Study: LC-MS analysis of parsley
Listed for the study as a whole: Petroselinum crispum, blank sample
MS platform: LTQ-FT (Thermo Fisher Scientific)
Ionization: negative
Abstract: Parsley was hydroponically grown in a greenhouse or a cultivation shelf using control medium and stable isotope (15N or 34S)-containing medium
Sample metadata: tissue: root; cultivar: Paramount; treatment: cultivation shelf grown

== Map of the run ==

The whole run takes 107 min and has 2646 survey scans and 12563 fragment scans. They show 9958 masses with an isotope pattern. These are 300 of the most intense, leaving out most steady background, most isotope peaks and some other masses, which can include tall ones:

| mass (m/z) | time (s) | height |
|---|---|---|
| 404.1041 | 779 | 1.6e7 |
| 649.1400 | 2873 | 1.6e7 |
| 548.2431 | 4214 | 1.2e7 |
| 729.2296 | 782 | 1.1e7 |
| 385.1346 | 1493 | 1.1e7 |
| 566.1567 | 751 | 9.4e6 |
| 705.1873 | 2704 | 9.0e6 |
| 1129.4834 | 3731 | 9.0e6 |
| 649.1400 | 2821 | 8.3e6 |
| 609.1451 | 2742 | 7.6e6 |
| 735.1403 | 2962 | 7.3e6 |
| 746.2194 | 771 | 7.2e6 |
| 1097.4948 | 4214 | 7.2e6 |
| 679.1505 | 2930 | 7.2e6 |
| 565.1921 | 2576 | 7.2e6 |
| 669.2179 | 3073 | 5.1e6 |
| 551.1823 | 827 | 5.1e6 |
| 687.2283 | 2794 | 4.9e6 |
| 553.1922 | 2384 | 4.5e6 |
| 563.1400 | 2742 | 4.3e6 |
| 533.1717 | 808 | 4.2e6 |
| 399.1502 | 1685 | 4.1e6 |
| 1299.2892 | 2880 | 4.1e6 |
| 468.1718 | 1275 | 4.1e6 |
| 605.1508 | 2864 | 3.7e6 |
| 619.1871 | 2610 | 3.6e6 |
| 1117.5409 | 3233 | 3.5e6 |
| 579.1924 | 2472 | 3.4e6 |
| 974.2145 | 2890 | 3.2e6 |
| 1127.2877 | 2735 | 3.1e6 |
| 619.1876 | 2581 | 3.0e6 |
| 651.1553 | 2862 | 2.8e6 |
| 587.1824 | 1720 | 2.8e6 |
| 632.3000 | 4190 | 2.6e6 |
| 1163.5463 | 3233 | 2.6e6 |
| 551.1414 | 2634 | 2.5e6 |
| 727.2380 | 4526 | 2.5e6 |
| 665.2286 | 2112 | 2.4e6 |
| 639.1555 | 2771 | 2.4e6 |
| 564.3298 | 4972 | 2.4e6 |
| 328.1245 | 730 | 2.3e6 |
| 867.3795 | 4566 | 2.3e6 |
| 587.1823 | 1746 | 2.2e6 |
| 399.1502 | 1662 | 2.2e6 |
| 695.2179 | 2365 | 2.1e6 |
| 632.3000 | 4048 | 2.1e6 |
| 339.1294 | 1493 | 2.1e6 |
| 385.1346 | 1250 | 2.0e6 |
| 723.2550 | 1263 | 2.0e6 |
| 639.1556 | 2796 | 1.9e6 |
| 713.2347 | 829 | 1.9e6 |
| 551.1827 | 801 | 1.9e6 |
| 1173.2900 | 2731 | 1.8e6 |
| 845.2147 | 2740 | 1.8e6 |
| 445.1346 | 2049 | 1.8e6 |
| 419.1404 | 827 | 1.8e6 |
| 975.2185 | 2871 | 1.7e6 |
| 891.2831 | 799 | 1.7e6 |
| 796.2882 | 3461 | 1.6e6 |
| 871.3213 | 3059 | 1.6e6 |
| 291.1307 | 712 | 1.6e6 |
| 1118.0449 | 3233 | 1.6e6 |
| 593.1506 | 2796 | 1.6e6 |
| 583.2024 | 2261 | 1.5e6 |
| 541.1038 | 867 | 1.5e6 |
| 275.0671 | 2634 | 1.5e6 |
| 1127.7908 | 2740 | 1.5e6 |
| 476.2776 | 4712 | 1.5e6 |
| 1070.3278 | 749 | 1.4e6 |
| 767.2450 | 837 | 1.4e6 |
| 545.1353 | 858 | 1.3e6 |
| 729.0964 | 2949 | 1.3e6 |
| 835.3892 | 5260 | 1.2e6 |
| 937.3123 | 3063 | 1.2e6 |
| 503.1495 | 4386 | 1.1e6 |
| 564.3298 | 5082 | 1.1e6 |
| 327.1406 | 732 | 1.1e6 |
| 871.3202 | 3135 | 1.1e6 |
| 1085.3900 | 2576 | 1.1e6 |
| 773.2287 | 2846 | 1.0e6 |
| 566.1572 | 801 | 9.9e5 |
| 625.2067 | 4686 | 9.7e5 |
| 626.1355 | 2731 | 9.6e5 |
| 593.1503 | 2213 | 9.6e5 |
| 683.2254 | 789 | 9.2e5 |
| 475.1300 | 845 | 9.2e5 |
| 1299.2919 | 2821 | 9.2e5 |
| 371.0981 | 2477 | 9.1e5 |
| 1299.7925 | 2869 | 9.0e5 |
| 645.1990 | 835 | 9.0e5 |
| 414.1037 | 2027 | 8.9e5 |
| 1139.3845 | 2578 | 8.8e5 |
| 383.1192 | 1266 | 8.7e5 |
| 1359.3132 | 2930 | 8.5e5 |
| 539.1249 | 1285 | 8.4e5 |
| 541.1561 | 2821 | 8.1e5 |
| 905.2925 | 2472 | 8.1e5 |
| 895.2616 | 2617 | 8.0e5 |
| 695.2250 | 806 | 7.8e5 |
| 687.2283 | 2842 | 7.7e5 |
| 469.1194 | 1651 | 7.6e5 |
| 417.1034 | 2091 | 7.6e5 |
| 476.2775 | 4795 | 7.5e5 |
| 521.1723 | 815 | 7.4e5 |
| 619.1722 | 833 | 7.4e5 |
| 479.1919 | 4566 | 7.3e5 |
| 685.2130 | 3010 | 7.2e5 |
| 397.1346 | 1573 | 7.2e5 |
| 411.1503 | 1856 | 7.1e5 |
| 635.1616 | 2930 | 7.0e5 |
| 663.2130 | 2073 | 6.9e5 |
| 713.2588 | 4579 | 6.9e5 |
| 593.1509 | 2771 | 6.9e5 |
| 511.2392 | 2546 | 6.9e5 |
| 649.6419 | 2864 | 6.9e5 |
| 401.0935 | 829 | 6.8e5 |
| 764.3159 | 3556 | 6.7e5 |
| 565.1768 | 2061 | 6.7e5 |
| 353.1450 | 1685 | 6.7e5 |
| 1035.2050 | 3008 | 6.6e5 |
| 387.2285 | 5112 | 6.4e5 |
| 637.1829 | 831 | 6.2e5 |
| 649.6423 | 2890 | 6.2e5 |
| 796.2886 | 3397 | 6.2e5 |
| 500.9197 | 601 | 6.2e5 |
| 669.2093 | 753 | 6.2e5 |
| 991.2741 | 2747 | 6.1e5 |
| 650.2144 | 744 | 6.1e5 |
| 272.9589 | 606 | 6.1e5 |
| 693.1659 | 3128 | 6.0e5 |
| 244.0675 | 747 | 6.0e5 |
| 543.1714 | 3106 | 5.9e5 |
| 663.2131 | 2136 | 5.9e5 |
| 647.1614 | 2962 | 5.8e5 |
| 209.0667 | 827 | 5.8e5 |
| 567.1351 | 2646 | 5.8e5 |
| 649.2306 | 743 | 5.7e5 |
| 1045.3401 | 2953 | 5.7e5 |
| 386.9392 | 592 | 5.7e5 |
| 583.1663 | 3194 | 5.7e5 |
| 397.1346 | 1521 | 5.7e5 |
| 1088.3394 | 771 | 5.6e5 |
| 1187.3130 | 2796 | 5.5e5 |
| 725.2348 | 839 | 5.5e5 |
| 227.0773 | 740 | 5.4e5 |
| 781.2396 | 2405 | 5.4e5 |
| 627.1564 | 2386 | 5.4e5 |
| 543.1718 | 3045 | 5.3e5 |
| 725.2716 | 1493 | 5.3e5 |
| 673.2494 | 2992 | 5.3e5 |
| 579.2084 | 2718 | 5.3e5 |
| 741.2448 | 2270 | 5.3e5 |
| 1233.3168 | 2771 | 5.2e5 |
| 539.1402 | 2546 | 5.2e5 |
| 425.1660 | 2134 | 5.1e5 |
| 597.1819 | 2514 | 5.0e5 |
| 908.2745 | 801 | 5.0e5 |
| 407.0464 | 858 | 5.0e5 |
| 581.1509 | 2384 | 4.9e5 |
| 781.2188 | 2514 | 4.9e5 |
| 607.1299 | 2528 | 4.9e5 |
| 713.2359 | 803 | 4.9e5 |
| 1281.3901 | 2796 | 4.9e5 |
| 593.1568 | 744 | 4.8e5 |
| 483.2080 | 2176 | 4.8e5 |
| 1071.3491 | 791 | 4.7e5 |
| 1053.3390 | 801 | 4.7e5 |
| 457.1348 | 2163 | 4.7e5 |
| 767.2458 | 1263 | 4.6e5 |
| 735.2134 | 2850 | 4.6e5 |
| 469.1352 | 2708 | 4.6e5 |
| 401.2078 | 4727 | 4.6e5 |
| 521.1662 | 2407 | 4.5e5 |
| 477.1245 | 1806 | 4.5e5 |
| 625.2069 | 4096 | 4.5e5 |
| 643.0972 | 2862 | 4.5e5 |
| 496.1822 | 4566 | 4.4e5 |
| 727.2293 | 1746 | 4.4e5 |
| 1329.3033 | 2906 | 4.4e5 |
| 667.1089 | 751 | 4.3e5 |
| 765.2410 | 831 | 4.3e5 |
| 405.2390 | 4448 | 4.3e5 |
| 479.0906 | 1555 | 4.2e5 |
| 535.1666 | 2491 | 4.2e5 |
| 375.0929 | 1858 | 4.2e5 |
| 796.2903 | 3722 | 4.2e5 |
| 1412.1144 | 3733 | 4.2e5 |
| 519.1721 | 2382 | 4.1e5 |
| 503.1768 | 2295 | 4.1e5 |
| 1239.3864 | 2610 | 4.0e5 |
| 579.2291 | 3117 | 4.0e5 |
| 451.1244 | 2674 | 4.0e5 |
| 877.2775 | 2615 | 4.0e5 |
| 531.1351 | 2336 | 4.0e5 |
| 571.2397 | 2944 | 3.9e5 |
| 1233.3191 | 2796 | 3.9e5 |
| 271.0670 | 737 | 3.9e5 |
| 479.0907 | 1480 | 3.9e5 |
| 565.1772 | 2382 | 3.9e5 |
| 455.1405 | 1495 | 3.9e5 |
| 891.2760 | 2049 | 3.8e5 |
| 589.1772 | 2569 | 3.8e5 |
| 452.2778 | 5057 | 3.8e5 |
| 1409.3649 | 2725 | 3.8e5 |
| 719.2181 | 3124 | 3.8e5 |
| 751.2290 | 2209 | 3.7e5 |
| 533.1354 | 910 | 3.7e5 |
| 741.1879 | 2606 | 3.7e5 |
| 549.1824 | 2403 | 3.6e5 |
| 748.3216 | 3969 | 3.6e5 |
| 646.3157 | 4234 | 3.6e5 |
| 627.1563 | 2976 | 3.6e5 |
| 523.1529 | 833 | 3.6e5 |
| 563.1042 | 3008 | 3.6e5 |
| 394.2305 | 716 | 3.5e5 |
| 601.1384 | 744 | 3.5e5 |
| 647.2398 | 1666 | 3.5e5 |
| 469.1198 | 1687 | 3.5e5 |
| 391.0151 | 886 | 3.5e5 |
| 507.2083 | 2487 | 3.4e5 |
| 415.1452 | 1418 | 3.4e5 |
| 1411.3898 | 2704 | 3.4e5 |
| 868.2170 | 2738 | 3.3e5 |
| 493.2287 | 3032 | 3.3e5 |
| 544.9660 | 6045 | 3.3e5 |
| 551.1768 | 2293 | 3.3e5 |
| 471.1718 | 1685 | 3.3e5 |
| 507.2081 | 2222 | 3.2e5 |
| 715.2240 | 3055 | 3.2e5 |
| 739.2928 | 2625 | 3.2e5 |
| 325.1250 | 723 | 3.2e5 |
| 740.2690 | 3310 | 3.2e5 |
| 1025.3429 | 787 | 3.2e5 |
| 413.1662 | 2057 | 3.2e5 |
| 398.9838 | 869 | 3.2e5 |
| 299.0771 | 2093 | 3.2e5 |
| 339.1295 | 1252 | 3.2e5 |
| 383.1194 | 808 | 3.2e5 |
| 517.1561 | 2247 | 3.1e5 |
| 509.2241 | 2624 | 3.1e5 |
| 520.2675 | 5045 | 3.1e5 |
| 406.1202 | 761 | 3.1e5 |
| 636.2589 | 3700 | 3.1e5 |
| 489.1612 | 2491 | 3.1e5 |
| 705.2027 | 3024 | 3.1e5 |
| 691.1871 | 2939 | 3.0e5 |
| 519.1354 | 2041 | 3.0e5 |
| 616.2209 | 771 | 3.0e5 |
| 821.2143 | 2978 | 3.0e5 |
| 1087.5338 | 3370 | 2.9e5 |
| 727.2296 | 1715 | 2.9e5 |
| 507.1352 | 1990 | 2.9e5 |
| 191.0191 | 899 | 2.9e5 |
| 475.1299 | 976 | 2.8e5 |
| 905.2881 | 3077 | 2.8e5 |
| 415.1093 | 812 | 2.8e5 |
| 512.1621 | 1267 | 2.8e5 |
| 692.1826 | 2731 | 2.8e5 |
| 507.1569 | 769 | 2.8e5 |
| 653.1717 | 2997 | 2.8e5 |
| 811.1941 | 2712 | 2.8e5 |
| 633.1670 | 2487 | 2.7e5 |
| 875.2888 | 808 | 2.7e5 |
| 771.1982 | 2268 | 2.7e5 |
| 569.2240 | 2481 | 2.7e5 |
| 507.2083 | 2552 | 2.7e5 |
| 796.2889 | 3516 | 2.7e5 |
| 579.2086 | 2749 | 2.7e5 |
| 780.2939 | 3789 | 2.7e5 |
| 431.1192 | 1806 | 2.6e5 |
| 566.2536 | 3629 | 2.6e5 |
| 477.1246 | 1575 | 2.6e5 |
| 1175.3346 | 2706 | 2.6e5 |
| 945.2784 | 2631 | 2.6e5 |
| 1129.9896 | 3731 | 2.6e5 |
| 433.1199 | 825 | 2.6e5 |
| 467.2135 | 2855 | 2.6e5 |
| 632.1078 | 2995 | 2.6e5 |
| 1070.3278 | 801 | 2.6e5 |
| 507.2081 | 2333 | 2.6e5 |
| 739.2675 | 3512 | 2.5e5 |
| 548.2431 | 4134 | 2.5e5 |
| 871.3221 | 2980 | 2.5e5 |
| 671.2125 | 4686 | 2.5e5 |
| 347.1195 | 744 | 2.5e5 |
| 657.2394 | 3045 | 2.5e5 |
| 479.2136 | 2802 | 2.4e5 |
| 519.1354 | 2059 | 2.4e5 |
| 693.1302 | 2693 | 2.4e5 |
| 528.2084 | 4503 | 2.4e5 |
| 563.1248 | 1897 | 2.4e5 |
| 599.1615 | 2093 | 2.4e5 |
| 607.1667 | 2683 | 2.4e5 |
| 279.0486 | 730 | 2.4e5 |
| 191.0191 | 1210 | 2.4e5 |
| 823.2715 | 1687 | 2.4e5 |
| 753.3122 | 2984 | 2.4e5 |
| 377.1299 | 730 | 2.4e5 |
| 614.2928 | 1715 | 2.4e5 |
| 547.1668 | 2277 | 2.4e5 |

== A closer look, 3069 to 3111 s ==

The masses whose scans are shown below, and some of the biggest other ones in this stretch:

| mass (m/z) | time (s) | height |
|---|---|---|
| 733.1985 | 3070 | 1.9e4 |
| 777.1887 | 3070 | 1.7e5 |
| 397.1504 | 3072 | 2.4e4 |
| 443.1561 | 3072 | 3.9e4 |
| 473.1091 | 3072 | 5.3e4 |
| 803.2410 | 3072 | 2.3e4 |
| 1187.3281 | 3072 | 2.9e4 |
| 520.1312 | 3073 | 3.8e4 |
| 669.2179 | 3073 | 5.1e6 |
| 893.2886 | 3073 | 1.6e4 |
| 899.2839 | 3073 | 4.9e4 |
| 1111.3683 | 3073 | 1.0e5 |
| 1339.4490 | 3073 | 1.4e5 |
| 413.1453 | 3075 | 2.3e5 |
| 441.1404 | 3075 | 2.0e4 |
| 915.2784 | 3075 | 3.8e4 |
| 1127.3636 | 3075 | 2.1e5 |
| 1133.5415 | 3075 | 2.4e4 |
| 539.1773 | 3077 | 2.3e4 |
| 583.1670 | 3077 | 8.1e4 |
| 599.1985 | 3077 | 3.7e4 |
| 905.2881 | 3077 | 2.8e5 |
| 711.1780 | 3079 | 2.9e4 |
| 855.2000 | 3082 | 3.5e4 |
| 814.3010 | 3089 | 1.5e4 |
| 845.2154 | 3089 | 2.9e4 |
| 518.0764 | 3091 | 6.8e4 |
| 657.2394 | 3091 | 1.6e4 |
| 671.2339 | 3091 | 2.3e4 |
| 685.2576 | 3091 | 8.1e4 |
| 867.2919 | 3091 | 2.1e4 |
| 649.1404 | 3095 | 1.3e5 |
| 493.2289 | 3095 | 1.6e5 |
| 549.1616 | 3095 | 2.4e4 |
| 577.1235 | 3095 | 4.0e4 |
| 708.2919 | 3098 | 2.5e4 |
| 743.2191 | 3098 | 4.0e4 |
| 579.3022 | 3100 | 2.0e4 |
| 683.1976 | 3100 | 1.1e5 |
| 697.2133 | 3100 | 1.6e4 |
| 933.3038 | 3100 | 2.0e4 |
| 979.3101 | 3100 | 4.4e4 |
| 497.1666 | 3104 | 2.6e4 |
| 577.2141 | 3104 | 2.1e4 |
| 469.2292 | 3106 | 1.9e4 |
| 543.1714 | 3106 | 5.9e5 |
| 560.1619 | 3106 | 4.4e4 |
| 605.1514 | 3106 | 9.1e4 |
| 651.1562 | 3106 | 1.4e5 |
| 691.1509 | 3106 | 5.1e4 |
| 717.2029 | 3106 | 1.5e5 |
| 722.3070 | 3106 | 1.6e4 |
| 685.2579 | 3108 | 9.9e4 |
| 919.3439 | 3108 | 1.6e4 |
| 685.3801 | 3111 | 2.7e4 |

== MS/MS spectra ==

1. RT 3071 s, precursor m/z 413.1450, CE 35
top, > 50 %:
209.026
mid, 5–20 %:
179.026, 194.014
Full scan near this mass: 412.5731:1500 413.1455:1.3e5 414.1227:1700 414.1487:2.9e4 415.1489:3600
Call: The ion is C19H25O10-. A better scan would help confirm this.

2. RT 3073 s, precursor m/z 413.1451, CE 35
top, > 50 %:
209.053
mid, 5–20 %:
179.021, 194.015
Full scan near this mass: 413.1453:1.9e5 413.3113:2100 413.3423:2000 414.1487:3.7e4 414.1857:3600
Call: The ion is C19H25O10-. A better scan would help confirm this.

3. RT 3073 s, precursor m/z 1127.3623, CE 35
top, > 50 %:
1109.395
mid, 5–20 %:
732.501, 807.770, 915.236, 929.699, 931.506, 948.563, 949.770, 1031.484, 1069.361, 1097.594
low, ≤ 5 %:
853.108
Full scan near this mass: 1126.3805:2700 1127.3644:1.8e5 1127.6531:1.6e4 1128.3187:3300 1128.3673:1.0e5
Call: Tentative composition C54H63O26-. A better scan would help confirm this. Some main peaks are unassigned, so the spectrum may be mixed.

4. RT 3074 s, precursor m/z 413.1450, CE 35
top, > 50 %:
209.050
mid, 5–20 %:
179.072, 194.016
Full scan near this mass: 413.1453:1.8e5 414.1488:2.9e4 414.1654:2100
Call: The ion is C19H25O10-. A better scan would help confirm this.

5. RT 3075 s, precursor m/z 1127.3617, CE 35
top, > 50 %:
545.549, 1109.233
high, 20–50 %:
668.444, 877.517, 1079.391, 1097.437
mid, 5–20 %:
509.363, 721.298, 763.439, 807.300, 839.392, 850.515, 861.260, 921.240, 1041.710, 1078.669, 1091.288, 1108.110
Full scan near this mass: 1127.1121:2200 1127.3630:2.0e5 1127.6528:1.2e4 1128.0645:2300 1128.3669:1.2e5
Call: Tentative composition C54H63O26-. A better scan would help confirm this. Some main peaks are unassigned, so the spectrum may be mixed.

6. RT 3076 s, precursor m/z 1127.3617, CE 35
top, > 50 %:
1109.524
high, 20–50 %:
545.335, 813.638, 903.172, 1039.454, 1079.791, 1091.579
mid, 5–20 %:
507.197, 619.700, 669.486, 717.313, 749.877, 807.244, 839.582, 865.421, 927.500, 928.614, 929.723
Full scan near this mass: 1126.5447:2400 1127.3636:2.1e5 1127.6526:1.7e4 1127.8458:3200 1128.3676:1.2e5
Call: Tentative composition C54H63O26-. Some main peaks are unassigned, so the spectrum may be mixed.

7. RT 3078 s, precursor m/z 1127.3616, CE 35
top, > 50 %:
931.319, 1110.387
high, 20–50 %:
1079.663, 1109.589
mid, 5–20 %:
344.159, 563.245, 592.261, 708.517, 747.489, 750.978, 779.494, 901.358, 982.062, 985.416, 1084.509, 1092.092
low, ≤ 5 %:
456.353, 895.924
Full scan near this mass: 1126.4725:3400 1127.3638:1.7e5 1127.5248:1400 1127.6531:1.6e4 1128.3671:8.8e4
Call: Tentative composition C54H63O26-. A better scan would help confirm this. Some main peaks are unassigned, so the spectrum may be mixed.

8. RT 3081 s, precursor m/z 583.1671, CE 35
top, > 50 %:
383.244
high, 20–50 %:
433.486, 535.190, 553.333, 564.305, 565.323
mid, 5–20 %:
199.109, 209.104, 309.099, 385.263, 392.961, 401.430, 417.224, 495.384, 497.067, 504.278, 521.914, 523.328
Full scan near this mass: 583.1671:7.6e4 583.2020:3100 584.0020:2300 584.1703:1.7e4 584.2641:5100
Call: Tentative composition C26H31O15-. Some main peaks are unassigned, so the spectrum may be mixed.

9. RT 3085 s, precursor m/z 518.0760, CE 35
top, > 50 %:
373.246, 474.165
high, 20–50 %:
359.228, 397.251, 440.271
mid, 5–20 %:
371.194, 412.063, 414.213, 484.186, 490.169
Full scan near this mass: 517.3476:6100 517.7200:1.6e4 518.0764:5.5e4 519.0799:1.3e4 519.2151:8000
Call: Tentative composition C24H19ClF2N3O4S-. Some main peaks are unassigned, so the spectrum may be mixed. The spectrum may be mixed.

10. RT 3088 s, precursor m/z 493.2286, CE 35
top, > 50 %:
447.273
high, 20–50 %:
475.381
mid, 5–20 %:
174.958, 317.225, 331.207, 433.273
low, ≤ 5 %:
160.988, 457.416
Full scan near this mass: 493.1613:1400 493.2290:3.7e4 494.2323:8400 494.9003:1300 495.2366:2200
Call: Tentative composition C22H37O12-. A better scan would help confirm this. Some main peaks are unassigned, so the spectrum may be mixed.

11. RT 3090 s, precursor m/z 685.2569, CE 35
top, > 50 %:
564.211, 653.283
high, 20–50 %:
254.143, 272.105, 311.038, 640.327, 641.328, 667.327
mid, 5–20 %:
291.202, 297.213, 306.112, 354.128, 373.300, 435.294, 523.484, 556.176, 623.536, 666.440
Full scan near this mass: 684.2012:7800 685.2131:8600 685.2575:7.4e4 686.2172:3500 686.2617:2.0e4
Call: Level 4: C36H41F3N2O6S | [M-H]-.
Fragment ions:
m/z 254.143 C10H24NO4S-
m/z 306.112 C17H15F3NO-
m/z 653.283 C36H40F3N2O6- (loss of S)

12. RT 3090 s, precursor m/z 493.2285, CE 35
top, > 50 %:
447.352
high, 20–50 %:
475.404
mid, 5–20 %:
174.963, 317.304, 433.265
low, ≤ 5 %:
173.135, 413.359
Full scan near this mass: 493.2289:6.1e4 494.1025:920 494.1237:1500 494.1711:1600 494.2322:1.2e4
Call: Tentative composition C22H37O12-. A better scan would help confirm this. Some main peaks are unassigned, so the spectrum may be mixed.

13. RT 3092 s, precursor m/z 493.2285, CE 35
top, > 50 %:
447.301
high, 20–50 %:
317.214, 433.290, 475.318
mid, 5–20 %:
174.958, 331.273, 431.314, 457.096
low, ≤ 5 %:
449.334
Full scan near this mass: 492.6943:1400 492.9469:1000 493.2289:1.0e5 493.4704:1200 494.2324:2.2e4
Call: Tentative composition C22H37O12-. A better scan would help confirm this. Some main peaks are unassigned, so the spectrum may be mixed.

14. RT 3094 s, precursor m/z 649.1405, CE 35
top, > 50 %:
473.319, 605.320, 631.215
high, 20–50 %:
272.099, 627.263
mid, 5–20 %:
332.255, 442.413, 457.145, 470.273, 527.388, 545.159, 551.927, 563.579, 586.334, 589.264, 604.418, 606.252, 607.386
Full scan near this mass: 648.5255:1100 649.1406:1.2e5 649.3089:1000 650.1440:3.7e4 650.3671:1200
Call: Tentative composition C29H29O17-. Some main peaks are unassigned, so the spectrum may be mixed.

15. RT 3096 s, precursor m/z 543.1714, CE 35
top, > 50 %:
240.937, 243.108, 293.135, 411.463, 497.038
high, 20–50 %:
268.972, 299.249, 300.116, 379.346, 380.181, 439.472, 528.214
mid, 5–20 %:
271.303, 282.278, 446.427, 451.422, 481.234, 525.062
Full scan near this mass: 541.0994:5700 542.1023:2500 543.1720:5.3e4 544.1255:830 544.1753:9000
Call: Tentative composition C24H31O14-. A better scan would help confirm this. Some main peaks are unassigned, so the spectrum may be mixed.

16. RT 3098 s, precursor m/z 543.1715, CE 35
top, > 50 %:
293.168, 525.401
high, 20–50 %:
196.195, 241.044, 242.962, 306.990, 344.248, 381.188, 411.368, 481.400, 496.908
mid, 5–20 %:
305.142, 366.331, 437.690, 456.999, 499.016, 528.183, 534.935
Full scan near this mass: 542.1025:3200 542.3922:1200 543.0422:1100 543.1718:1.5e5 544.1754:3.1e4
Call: Tentative composition C24H31O14-. A better scan would help confirm this. Some main peaks are unassigned, so the spectrum may be mixed.

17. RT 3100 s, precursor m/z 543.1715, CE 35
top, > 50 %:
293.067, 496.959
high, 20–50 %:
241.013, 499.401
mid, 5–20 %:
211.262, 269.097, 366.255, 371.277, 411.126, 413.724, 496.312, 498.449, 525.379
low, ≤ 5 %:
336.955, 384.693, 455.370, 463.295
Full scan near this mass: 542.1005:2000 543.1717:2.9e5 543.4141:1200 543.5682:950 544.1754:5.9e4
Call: Tentative composition C24H31O14-. Some main peaks are unassigned, so the spectrum may be mixed.

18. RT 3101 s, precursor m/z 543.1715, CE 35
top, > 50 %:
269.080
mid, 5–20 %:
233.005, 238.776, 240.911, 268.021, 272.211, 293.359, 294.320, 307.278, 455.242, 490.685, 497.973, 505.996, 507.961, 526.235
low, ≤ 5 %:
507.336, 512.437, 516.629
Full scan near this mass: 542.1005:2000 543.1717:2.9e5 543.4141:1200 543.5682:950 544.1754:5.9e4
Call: Tentative composition C24H31O14-. A better scan would help confirm this.

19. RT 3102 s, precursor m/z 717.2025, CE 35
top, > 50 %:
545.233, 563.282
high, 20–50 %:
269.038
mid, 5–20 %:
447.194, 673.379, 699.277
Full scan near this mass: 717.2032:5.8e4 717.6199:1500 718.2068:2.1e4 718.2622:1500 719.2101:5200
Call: Ranked ion formulas (unconfirmed): C38H39O10P2-, score 0.33.

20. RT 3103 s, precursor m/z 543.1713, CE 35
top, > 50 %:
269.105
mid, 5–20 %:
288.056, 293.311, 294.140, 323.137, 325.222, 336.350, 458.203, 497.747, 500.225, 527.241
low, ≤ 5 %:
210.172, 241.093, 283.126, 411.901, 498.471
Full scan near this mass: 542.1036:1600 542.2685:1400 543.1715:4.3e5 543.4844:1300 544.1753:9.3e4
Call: Tentative composition C24H31O14-. A better scan would help confirm this.

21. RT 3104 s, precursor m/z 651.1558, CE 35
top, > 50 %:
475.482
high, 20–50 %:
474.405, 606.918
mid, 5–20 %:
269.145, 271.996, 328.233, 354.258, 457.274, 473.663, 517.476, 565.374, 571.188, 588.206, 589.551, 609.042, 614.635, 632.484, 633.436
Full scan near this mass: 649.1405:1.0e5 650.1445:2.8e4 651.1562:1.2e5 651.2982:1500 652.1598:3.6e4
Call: Tentative composition C29H31O17-. This ion alone may not settle the call. Some main peaks are unassigned, so the spectrum may be mixed.

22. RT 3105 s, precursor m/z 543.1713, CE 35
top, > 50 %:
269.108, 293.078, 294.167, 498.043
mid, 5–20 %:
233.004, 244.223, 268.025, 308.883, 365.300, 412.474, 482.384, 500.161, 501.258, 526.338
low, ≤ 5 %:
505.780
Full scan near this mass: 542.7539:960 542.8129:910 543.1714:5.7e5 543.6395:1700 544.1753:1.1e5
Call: Tentative composition C24H31O14-. A better scan would help confirm this. Some main peaks are unassigned, so the spectrum may be mixed.

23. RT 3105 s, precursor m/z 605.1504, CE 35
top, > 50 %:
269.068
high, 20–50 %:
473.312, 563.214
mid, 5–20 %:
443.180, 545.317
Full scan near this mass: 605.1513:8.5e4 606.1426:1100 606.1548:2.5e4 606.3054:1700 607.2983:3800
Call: Tentative composition C28H29O15-. (p = 0.82).
Fragment ions:
m/z 269.068 C12H13O7-

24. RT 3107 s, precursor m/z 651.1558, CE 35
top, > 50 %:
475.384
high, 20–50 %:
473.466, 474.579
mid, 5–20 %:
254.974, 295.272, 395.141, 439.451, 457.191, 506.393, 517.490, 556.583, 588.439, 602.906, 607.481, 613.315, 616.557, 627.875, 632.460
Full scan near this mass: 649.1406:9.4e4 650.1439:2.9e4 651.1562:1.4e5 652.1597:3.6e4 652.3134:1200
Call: Tentative composition C29H31O17-. This ion alone may not settle the call. Some main peaks are unassigned, so the spectrum may be mixed.

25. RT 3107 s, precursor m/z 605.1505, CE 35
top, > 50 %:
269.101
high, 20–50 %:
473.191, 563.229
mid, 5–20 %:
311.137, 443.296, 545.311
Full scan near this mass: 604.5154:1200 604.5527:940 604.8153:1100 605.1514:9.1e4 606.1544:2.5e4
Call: Tentative composition C28H29O15-. A better scan would help confirm this.

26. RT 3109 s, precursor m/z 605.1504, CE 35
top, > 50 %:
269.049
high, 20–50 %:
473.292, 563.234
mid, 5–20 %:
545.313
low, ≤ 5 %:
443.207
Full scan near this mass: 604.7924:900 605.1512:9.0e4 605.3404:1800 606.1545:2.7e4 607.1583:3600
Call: Tentative composition C28H29O15-. Some main peaks are unassigned, so the spectrum may be mixed.

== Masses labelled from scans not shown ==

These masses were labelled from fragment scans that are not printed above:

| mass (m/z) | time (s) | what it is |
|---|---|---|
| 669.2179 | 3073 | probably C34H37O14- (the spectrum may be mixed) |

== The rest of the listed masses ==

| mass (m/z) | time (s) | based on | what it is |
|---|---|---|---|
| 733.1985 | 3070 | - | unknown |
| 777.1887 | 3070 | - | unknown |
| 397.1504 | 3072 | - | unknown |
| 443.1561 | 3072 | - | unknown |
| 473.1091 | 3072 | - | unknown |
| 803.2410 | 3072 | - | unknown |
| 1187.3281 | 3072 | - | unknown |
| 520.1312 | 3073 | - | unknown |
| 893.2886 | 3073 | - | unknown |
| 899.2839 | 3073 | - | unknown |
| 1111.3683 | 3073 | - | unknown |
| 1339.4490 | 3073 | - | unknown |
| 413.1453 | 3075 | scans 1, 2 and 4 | probably C19H25O10- |
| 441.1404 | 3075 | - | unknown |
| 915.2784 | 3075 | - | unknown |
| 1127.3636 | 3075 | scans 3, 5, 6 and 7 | tentatively C54H63O26- (the spectrum may be mixed) |
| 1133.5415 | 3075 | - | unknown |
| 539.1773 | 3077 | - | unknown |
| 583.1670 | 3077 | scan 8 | tentatively C26H31O15- (the spectrum may be mixed) |
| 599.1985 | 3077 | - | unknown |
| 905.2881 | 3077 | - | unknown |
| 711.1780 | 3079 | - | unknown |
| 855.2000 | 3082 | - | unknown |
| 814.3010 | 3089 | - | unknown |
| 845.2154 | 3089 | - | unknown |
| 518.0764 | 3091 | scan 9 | tentatively C24H19ClF2N3O4S- (the spectrum may be mixed) |
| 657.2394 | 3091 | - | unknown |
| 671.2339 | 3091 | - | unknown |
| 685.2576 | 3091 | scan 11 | probably C36H41F3N2O6S [M-H]- |
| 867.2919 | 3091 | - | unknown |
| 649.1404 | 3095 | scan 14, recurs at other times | tentatively C29H29O17- (the spectrum may be mixed) (perhaps background, or a peak's tail) |
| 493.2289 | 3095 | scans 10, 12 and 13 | tentatively C22H37O12- (the spectrum may be mixed) |
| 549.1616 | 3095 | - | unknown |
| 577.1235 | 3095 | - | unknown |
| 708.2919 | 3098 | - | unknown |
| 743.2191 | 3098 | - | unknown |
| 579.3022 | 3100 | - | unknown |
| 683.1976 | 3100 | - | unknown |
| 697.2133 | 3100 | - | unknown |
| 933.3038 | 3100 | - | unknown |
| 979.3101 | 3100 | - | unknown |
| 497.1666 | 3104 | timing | probably [M-H]- of the molecule that gives 543.1714 (tentatively C23H30O12) |
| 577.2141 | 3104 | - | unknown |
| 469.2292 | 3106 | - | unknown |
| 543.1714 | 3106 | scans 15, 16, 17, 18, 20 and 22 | tentatively C24H31O14- (the spectrum may be mixed), which with 497.1666 and 560.1619 fits [M+HCOO]- of C23H30O12 |
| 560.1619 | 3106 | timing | probably [M+NO3]- of the molecule that gives 543.1714 (tentatively C23H30O12) |
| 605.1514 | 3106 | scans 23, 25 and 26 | tentatively C28H29O15- |
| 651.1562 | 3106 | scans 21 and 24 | tentatively C29H31O17- (the spectrum may be mixed) |
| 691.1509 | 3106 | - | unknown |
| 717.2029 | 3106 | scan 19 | unknown |
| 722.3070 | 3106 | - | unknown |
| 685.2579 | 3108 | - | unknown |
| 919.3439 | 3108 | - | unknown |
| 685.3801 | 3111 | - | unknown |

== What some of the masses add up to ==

- At 3106 s, 3 masses probably come from one molecule, C23H30O12: 543.1714 [M+HCOO]-, 497.1666 [M-H]- and 560.1619 [M+NO3]-.